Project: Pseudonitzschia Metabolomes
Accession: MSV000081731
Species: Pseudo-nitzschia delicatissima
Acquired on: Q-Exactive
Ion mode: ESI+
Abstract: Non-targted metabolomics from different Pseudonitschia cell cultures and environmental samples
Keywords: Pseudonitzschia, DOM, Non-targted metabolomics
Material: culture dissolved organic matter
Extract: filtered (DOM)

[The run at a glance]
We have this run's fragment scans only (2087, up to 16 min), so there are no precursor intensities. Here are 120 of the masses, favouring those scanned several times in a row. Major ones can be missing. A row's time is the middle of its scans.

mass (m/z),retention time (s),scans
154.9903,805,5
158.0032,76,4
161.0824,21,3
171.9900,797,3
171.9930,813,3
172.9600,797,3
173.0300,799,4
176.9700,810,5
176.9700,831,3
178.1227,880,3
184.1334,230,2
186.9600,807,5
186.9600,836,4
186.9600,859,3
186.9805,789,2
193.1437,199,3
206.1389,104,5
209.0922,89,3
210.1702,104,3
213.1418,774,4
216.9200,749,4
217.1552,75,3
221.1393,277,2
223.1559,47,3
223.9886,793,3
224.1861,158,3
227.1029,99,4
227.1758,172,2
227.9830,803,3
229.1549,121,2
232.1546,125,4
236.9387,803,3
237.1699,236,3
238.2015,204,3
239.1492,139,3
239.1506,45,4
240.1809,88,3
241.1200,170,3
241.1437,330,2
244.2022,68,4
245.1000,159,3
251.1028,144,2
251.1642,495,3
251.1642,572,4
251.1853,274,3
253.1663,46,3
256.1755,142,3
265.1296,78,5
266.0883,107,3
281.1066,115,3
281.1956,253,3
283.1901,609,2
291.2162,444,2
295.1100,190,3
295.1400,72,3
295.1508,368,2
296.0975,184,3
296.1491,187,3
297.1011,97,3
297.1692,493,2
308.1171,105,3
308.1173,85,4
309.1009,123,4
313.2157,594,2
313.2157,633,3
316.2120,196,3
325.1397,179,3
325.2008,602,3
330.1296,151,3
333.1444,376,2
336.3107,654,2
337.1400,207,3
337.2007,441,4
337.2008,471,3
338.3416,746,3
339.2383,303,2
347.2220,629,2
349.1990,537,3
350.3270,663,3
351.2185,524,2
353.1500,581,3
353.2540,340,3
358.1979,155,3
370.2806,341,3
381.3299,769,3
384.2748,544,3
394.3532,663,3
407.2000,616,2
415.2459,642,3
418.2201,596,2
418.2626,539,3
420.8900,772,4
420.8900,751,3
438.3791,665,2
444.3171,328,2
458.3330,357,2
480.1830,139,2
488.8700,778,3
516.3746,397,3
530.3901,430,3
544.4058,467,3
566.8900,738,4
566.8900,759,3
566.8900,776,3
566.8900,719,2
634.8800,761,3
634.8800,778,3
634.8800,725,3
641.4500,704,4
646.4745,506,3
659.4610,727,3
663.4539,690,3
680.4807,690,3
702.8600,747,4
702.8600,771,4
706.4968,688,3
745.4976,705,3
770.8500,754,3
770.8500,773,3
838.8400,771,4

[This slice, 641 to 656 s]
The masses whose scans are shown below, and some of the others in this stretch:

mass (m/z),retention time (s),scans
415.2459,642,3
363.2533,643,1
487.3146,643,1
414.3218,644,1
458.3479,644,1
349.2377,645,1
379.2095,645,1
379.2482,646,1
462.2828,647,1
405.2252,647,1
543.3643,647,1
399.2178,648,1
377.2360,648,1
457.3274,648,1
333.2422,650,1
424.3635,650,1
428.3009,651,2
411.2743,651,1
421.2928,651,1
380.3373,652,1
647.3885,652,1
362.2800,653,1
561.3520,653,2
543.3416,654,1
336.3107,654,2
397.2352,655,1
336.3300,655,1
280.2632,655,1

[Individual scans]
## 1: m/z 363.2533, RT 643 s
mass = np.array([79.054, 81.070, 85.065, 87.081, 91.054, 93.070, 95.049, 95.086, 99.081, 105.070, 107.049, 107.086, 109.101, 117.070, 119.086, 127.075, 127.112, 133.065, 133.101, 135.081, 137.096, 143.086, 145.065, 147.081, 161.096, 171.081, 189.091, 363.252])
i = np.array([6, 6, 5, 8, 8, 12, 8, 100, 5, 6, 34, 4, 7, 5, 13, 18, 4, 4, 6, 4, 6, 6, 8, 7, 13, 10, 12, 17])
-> Likely formula C22H34O4 ([M+H]+, ion C22H35O4+). (p = 0.72).
Peaks:
79.054: C6H7+
81.070: C6H9+
85.065: C5H9O+
87.081: C5H11O+
91.054: C7H7+
93.070: C7H9+
95.049: C6H7O+
95.086: C7H11+
99.081: C6H11O+
105.070: C8H9+
107.049: C7H7O+
107.086: C8H11+
109.101: C8H13+
117.070: C9H9+
119.086: C9H11+
127.075: C7H11O2+
127.112: C8H15O+
133.101: C10H13+
135.081: C9H11O+
137.096: C9H13O+
143.086: C11H11+
145.065: C10H9O+
147.081: C10H11O+
161.096: C11H13O+
171.081: C12H11O+
189.091: C12H13O2+ (loss of C10H22O2)
363.252: C22H35O4+ (precursor)

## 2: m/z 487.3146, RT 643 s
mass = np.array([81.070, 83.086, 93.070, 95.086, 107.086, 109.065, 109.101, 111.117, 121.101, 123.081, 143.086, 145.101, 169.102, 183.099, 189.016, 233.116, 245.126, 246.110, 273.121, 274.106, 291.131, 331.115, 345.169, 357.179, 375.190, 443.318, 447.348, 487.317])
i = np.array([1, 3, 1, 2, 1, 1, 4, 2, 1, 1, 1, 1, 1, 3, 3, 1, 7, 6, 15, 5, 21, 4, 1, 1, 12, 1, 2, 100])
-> Fragments with one fitting formula: 143.086 C11H11+, 123.081 C8H11O+, 121.101 C9H13+, 111.117 C8H15+, 109.101 C8H13+, 109.065 C7H9O+, 107.086 C8H11+, 95.086 C7H11+, 93.070 C7H9+, 83.086 C6H11+, 81.070 C6H9+.

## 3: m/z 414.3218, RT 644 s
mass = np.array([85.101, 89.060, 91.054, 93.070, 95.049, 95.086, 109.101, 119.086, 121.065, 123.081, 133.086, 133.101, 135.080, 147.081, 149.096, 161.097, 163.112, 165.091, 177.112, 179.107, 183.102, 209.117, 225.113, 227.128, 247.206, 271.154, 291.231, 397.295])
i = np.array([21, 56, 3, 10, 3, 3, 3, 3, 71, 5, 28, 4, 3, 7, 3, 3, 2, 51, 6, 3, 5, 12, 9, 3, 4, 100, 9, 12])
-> Likely formula C23H40O5 ([M+NH4]+, ion C23H44NO5+). (p = 0.99).
Peaks:
85.101: C6H13+
93.070: C7H9+
121.065: C8H9O+
123.081: C8H11O+
133.101: C10H13+
147.081: C10H11O+
165.091: C10H13O2+
183.102: C10H15O3+
209.117: C12H17O3+
225.113: C12H17O4+
271.154: C14H23O5+ (loss of C9H21N)
397.295: C23H41O5+ (loss of NH3)

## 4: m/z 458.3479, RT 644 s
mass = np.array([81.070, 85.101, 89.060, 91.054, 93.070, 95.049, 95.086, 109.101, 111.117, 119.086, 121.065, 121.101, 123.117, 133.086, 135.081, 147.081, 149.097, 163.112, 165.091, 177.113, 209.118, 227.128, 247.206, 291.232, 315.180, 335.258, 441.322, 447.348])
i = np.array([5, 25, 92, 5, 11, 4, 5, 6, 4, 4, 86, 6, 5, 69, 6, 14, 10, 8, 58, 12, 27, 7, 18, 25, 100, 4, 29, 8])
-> Likely formula C25H44O6 ([M+NH4]+, ion C25H48NO6+). (p = 0.99).
Peaks:
81.070: C6H9+
85.101: C6H13+
91.054: C7H7+
93.070: C7H9+
95.049: C6H7O+
95.086: C7H11+
109.101: C8H13+
111.117: C8H15+
119.086: C9H11+
121.065: C8H9O+
121.101: C9H13+
123.117: C9H15+
135.081: C9H11O+
147.081: C10H11O+
149.097: C10H13O+
163.112: C11H15O+
165.091: C10H13O2+
209.118: C12H17O3+
227.128: C12H19O4+
247.206: C17H27O+
315.180: C16H27O6+ (loss of C9H21N)
441.322: C25H45O6+ (loss of NH3)
Possible structures for C25H44O6 [M+NH4]+ (probability):
0.28 CCCCCCC(C)(C)c1ccc(OCCOCCOCCOCCOCCO)cc1
0.14 CCCCCCCCCc1ccc(OCCOCCOCCOCCOCCO)cc1
0.58 not listed

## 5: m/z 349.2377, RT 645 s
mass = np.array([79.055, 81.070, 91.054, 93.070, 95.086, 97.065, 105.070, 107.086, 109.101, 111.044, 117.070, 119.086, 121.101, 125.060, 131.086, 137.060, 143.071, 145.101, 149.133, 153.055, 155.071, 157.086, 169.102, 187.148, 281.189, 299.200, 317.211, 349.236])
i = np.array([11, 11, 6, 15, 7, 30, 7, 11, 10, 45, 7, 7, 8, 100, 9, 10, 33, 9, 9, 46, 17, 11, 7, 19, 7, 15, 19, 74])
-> Composition C21H33O4+; not identified further. (p = 1.00).
Peaks:
79.055: C6H7+
81.070: C6H9+
91.054: C7H7+
93.070: C7H9+
95.086: C7H11+
97.065: C6H9O+
105.070: C8H9+
107.086: C8H11+
109.101: C8H13+
111.044: C6H7O2+
117.070: C9H9+
119.086: C9H11+
121.101: C9H13+
125.060: C7H9O2+
131.086: C10H11+
137.060: C8H9O2+
143.071: C7H11O3+
145.101: C11H13+
149.133: C11H17+
153.055: C8H9O3+ (loss of C13H24O)
155.071: C8H11O3+ (loss of C13H22O)
157.086: C8H13O3+ (loss of C13H20O)
169.102: C13H13+
187.148: C14H19+ (loss of C7H14O4)
281.189: C20H25O+
299.200: C20H27O2+
317.211: C20H29O3+ (loss of CH4O)
349.236: C21H33O4+ (precursor)

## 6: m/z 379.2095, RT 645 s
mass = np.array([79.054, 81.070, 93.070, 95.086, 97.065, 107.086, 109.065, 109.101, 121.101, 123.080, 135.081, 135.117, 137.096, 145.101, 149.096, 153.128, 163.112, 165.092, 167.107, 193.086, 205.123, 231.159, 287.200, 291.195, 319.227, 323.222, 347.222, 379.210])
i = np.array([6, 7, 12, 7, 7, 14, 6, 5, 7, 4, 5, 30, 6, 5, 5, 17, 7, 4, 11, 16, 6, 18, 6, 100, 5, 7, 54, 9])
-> Tentative composition C19H32NaO6+. A better scan would help confirm this. (p = 0.75).
Peaks:
79.054: C6H7+
81.070: C6H9+
93.070: C7H9+
95.086: C7H11+
97.065: C6H9O+
107.086: C8H11+
109.065: C7H9O+
109.101: C8H13+
121.101: C9H13+
123.080: C8H11O+
135.081: C9H11O+
135.117: C10H15+
137.096: C9H13O+
145.101: C11H13+
149.096: C10H13O+
153.128: C10H17O+
163.112: C11H15O+
167.107: C10H15O2+
193.086: C11H13O3+
205.123: C13H17O2+
231.159: C12H23O4+ (loss of C7H9NaO2)
287.200: C19H27O2+
291.195: C18H27O3+
379.210: C19H32NaO6+ (precursor)

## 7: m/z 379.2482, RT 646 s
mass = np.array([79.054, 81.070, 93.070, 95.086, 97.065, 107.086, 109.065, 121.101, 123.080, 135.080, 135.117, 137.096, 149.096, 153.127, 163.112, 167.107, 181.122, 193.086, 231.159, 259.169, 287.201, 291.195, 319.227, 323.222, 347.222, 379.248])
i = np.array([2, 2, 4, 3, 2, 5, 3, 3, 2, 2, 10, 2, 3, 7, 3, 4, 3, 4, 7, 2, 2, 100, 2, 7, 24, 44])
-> Composition C22H35O5+; not identified further. (p = 0.99).
Peaks:
107.086: C8H11+
135.117: C10H15+
153.127: C10H17O+
167.107: C10H15O2+
193.086: C11H13O3+ (loss of C11H22O2)
231.159: C12H23O4+ (loss of C10H12O)
291.195: C18H27O3+ (loss of C4H8O2)
323.222: C19H31O4+ (loss of C3H4O)
347.222: C21H31O4+ (loss of CH4O)
379.248: C22H35O5+ (precursor)

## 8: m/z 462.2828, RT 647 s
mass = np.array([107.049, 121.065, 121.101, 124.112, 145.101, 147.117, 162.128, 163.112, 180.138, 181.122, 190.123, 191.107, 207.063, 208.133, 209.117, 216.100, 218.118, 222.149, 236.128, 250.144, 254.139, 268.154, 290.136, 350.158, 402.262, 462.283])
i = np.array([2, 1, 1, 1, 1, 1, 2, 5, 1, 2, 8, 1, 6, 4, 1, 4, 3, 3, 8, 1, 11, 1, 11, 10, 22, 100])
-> Likely formula C24H41NO6 ([M+Na]+, ion C24H41NNaO6+). (p = 0.85).
Peaks:
107.049: C7H7O+
145.101: C11H13+
162.128: C11H16N+
163.112: C11H15O+
181.122: C11H17O2+
190.123: C12H16NO+
207.063: C9H12NaO4+
208.133: C12H18NO2+
209.117: C12H17O3+
216.100: C11H15NNaO2+
218.118: C13H16NO2+
222.149: C13H20NO2+
236.128: C13H18NO3+
254.139: C13H20NO4+
268.154: C14H22NO4+ (loss of C10H19NaO2)
290.136: C14H21NNaO4+ (loss of C10H20O2)
350.158: C16H25NNaO6+ (loss of C8H16)
402.262: C22H37NNaO4+ (loss of C2H4O2)
462.283: C24H41NNaO6+ (precursor)

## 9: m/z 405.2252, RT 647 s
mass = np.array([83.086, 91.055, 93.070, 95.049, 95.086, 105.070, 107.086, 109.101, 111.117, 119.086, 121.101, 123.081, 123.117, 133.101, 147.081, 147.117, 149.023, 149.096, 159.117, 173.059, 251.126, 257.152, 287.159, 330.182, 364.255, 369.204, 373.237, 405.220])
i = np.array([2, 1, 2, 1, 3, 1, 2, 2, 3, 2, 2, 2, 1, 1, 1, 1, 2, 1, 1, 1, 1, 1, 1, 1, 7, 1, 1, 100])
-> Losses from the precursor: 2 H2O to 369.204. Fragments with one fitting formula: 159.117 C12H15+, 149.096 C10H13O+, 147.117 C11H15+, 133.101 C10H13+, 123.117 C9H15+, 123.081 C8H11O+, 121.101 C9H13+, 119.086 C9H11+, 111.117 C8H15+, 109.101 C8H13+, 107.086 C8H11+, 105.070 C8H9+, 95.086 C7H11+, 95.049 C6H7O+, 93.070 C7H9+, 91.055 C7H7+, 83.086 C6H11+.

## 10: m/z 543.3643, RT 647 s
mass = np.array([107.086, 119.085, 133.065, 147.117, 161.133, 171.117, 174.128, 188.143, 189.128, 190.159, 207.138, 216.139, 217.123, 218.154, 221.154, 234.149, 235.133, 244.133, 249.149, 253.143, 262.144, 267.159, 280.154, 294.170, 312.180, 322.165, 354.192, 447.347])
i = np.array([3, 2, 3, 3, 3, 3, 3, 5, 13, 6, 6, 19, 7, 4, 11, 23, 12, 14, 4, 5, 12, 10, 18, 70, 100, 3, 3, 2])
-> Tentative composition C28H51N2O8+. (p = 0.81).
Peaks:
188.143: C13H18N+
189.128: C13H17O+
190.159: C13H20N+
207.138: C13H19O2+
216.139: C14H18NO+
217.123: C14H17O2+
218.154: C14H20NO+
221.154: C14H21O2+
234.149: C14H20NO2+
235.133: C14H19O3+
244.133: C15H18NO2+
253.143: C14H21O4+
262.144: C15H20NO3+
267.159: C15H23O4+
280.154: C15H22NO4+
294.170: C16H24NO4+
312.180: C16H26NO5+

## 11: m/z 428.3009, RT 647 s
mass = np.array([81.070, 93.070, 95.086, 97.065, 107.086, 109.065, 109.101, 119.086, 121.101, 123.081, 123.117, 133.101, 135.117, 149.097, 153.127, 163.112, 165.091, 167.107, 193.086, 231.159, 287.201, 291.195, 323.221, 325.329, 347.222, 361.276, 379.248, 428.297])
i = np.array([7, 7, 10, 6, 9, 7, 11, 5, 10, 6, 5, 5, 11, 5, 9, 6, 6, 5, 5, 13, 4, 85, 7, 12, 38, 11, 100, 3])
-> Tentative composition C23H42NO6+. (p = 0.84).
Peaks:
81.070: C6H9+
93.070: C7H9+
95.086: C7H11+
97.065: C6H9O+
107.086: C8H11+
109.065: C7H9O+
109.101: C8H13+
119.086: C9H11+
121.101: C9H13+
123.081: C8H11O+
123.117: C9H15+
133.101: C10H13+
135.117: C10H15+
149.097: C10H13O+
153.127: C10H17O+
163.112: C11H15O+
165.091: C10H13O2+
167.107: C10H15O2+
193.086: C11H13O3+
231.159: C12H23O4+ (loss of C11H19NO2)
323.221: C19H31O4+ (loss of C4H11NO2)
347.222: C21H31O4+
379.248: C22H35O5+
428.297: C23H42NO6+ (precursor)

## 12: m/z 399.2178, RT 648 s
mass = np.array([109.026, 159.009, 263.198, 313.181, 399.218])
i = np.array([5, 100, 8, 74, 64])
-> Tentative composition C19H36NaO5S+. (p = 0.71).
Peaks:
109.026: C4H6NaO2+
159.009: C4H8NaO3S+
263.198: C15H28NaO2+ (loss of C4H8O3S)
313.181: C15H30NaO3S+ (loss of C4H6O2)
399.218: C19H36NaO5S+ (precursor)

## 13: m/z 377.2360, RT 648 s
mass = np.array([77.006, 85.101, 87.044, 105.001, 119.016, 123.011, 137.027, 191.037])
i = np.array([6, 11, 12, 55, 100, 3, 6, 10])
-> Likely formula C19H36O5S ([M+H]+, ion C19H37O5S+). (p = 0.92). Class: Carboxylic acids and derivatives.
Peaks:
77.006: C2H5OS+
85.101: C6H13+
87.044: C4H7O2+
105.001: C3H5O2S+
119.016: C4H7O2S+
137.027: C4H9O3S+
191.037: C7H11O4S+ (loss of C12H26O)

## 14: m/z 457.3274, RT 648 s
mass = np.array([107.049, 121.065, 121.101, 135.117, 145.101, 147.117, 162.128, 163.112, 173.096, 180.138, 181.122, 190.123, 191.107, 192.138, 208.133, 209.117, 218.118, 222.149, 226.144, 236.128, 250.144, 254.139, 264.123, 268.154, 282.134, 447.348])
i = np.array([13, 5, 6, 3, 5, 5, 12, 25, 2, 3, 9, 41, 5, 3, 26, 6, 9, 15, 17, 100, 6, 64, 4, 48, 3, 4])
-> Appears at about the same time as scan 8, and the two masses fit one molecule, C24H41NO6, as [M+Na]+ there and [M+NH4]+ here. So this ion is probably C24H45N2O6+.
Peaks:
107.049: C7H7O+
121.065: C8H9O+
121.101: C9H13+
145.101: C11H13+
147.117: C11H15+
162.128: C11H16N+
163.112: C11H15O+
181.122: C11H17O2+
190.123: C12H16NO+
191.107: C12H15O2+
208.133: C12H18NO2+
209.117: C12H17O3+
218.118: C13H16NO2+
222.149: C13H20NO2+
226.144: C12H20NO3+
236.128: C13H18NO3+
250.144: C14H20NO3+
254.139: C13H20NO4+
268.154: C14H22NO4+ (loss of C10H23NO2)

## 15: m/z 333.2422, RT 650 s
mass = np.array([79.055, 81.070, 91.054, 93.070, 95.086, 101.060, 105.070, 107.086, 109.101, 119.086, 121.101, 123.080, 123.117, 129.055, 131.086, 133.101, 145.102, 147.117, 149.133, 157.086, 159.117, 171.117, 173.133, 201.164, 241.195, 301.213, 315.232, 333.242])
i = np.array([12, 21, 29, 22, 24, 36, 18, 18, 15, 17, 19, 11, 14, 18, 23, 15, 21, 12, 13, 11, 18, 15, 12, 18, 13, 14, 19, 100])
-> Composition C21H33O3+; not identified further. (p = 1.00).
Peaks:
79.055: C6H7+
81.070: C6H9+
91.054: C7H7+
93.070: C7H9+
95.086: C7H11+
101.060: C5H9O2+
105.070: C8H9+
107.086: C8H11+
109.101: C8H13+
119.086: C9H11+
121.101: C9H13+
123.080: C8H11O+
123.117: C9H15+
129.055: C6H9O3+
131.086: C10H11+
133.101: C10H13+
145.102: C11H13+ (loss of C10H20O3)
147.117: C11H15+ (loss of C10H18O3)
149.133: C11H17+ (loss of C10H16O3)
157.086: C8H13O3+ (loss of C13H20)
159.117: C12H15+ (loss of C9H18O3)
171.117: C13H15+ (loss of C8H18O3)
173.133: C13H17+ (loss of C8H16O3)
201.164: C15H21+ (loss of C6H12O3)
241.195: C18H25+ (loss of C3H8O3)
315.232: C21H31O2+ (loss of H2O)
333.242: C21H33O3+ (precursor)

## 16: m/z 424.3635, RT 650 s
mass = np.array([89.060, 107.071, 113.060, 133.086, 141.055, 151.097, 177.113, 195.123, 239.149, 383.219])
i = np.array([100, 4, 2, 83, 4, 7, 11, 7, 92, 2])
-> [M+NH4]+ of C22H46O6; probably Laureth-5, CCCCCCCCCCCCOCCOCCOCCOCCOCCO or a near isomer. (p = 0.79).
Peaks:
151.097: C6H15O4+
195.123: C8H19O5+
239.149: C10H23O6+ (loss of C12H27N)

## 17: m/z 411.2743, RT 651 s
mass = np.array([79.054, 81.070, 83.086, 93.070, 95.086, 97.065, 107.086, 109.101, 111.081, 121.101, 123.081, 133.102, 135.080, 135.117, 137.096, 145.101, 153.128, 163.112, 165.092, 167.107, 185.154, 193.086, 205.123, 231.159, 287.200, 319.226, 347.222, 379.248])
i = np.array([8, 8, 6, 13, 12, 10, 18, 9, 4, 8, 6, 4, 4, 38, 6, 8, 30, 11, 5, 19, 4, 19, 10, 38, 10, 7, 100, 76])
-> Tentative composition C23H39O6+. This ion alone may not settle the call. (p = 0.77).
Peaks:
79.054: C6H7+
81.070: C6H9+
83.086: C6H11+
93.070: C7H9+
95.086: C7H11+
97.065: C6H9O+
107.086: C8H11+
109.101: C8H13+
111.081: C7H11O+
121.101: C9H13+
123.081: C8H11O+
133.102: C10H13+
135.080: C9H11O+
135.117: C10H15+
137.096: C9H13O+
145.101: C11H13+
153.128: C10H17O+
163.112: C11H15O+
165.092: C10H13O2+
167.107: C10H15O2+
185.154: C11H21O2+
193.086: C11H13O3+
205.123: C13H17O2+
231.159: C12H23O4+ (loss of C11H16O2)
319.226: C20H31O3+ (loss of C3H8O3)
347.222: C21H31O4+
379.248: C22H35O5+ (loss of CH4O)

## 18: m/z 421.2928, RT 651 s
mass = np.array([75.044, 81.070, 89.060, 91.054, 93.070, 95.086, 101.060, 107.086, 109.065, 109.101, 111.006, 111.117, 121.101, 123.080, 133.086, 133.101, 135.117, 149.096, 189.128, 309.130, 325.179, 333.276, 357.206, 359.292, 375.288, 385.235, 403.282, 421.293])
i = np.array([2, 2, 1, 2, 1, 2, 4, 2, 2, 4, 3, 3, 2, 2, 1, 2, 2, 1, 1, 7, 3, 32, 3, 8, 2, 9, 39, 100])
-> Tentative composition C23H42NaO5+. (p = 0.60).
Peaks:
75.044: C3H7O2+
81.070: C6H9+
91.054: C7H7+
95.086: C7H11+
101.060: C5H9O2+
107.086: C8H11+
109.065: C7H9O+
109.101: C8H13+
111.006: C3H4NaO3+
111.117: C8H15+
121.101: C9H13+
123.080: C8H11O+
133.101: C10H13+
135.117: C10H15+
333.276: C20H38NaO2+ (loss of C3H4O3)
359.292: C22H40NaO2+ (loss of CH2O3)
375.288: C22H40NaO3+ (loss of CH2O2)
403.282: C23H40NaO4+ (loss of H2O)
421.293: C23H42NaO5+ (precursor)

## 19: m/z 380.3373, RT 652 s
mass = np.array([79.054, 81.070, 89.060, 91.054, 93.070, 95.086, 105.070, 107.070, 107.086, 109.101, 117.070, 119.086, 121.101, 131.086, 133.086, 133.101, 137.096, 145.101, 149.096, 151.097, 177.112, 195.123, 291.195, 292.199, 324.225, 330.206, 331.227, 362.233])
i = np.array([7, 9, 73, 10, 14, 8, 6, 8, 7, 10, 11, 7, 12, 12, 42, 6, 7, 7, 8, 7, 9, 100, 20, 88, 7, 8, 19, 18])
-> [M+NH4]+ of C20H42O5; probably 3,6,9,12-Tetraoxatetracosan-1-ol, CCCCCCCCCCCCOCCOCCOCCOCCO or a near isomer. (p = 0.75). Class: Organooxygen compounds.
Peaks:
79.054: C6H7+
81.070: C6H9+
91.054: C7H7+
93.070: C7H9+
95.086: C7H11+
105.070: C8H9+
107.070: C4H11O3+
107.086: C8H11+
109.101: C8H13+
117.070: C9H9+
119.086: C9H11+
121.101: C9H13+
131.086: C10H11+
133.101: C10H13+
137.096: C9H13O+
145.101: C11H13+
149.096: C10H13O+
151.097: C6H15O4+
195.123: C8H19O5+ (loss of C12H27N)

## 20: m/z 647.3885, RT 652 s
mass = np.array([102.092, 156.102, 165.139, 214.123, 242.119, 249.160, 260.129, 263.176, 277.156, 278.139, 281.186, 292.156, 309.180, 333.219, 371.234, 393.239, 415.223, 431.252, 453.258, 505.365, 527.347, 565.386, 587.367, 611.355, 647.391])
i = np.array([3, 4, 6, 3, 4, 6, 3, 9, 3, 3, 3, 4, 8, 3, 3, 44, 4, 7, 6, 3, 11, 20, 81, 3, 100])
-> Losses from the precursor: C2H4O2 to 587.367. Fragments with one fitting formula: 165.139 C10H17N2+.

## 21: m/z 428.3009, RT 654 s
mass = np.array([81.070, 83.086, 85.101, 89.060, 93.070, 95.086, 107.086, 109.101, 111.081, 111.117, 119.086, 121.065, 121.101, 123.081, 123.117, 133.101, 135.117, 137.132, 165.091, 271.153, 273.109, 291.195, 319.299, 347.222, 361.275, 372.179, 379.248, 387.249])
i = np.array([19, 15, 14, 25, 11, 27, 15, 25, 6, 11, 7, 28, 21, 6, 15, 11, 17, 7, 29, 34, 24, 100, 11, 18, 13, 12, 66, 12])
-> Tentative composition C23H42NO6+. (p = 0.83).
Peaks:
81.070: C6H9+
83.086: C6H11+
85.101: C6H13+
93.070: C7H9+
95.086: C7H11+
107.086: C8H11+
109.101: C8H13+
111.081: C7H11O+
111.117: C8H15+
119.086: C9H11+
121.065: C8H9O+
121.101: C9H13+
123.081: C8H11O+
123.117: C9H15+
133.101: C10H13+
135.117: C10H15+
137.132: C10H17+
165.091: C10H13O2+
271.153: C14H23O5+ (loss of C9H19NO)
319.299: C22H39O+ (loss of CH3NO5)
347.222: C21H31O4+
379.248: C22H35O5+

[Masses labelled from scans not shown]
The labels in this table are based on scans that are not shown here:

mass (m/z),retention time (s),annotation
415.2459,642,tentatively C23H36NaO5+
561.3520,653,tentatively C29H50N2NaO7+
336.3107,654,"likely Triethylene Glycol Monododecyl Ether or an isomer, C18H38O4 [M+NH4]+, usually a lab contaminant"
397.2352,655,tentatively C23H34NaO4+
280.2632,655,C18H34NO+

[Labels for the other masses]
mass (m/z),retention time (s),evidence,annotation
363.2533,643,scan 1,probably C22H34O4 [M+H]+
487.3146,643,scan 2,not assigned
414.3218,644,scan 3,probably C23H40O5 [M+NH4]+
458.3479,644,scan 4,probably C25H44O6 [M+NH4]+
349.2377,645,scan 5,C21H33O4+
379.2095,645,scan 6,tentatively C19H32NaO6+
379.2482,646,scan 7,C22H35O5+
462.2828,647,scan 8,probably C24H41NO6 [M+Na]+
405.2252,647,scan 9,not assigned
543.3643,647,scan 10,tentatively C28H51N2O8+
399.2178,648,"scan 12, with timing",probably [M+Na]+ of the molecule that gives 377.2360 (C19H36O5S)
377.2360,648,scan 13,probably C19H36O5S [M+H]+
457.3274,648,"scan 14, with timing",probably [M+NH4]+ of the molecule that gives 462.2828 (C24H41NO6)
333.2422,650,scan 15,C21H33O3+
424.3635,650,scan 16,"likely Laureth-5 or an isomer, C22H46O6 [M+NH4]+, usually a lab contaminant"
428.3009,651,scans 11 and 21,tentatively C23H42NO6+
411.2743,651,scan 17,tentatively C23H39O6+
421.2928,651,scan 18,tentatively C23H42NaO5+
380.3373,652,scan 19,"likely 3,6,9,12-Tetraoxatetracosan-1-ol or an isomer, C20H42O5 [M+NH4]+, usually a lab contaminant"
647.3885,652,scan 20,not assigned
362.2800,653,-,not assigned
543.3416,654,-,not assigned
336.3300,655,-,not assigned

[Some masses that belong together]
- At 647 s, 2 masses probably come from one molecule, C24H41NO6: 462.2828 [M+Na]+ and 457.3274 [M+NH4]+.
- At 648 s, 2 masses probably come from one molecule, C19H36O5S: 377.2360 [M+H]+ and 399.2178 [M+Na]+.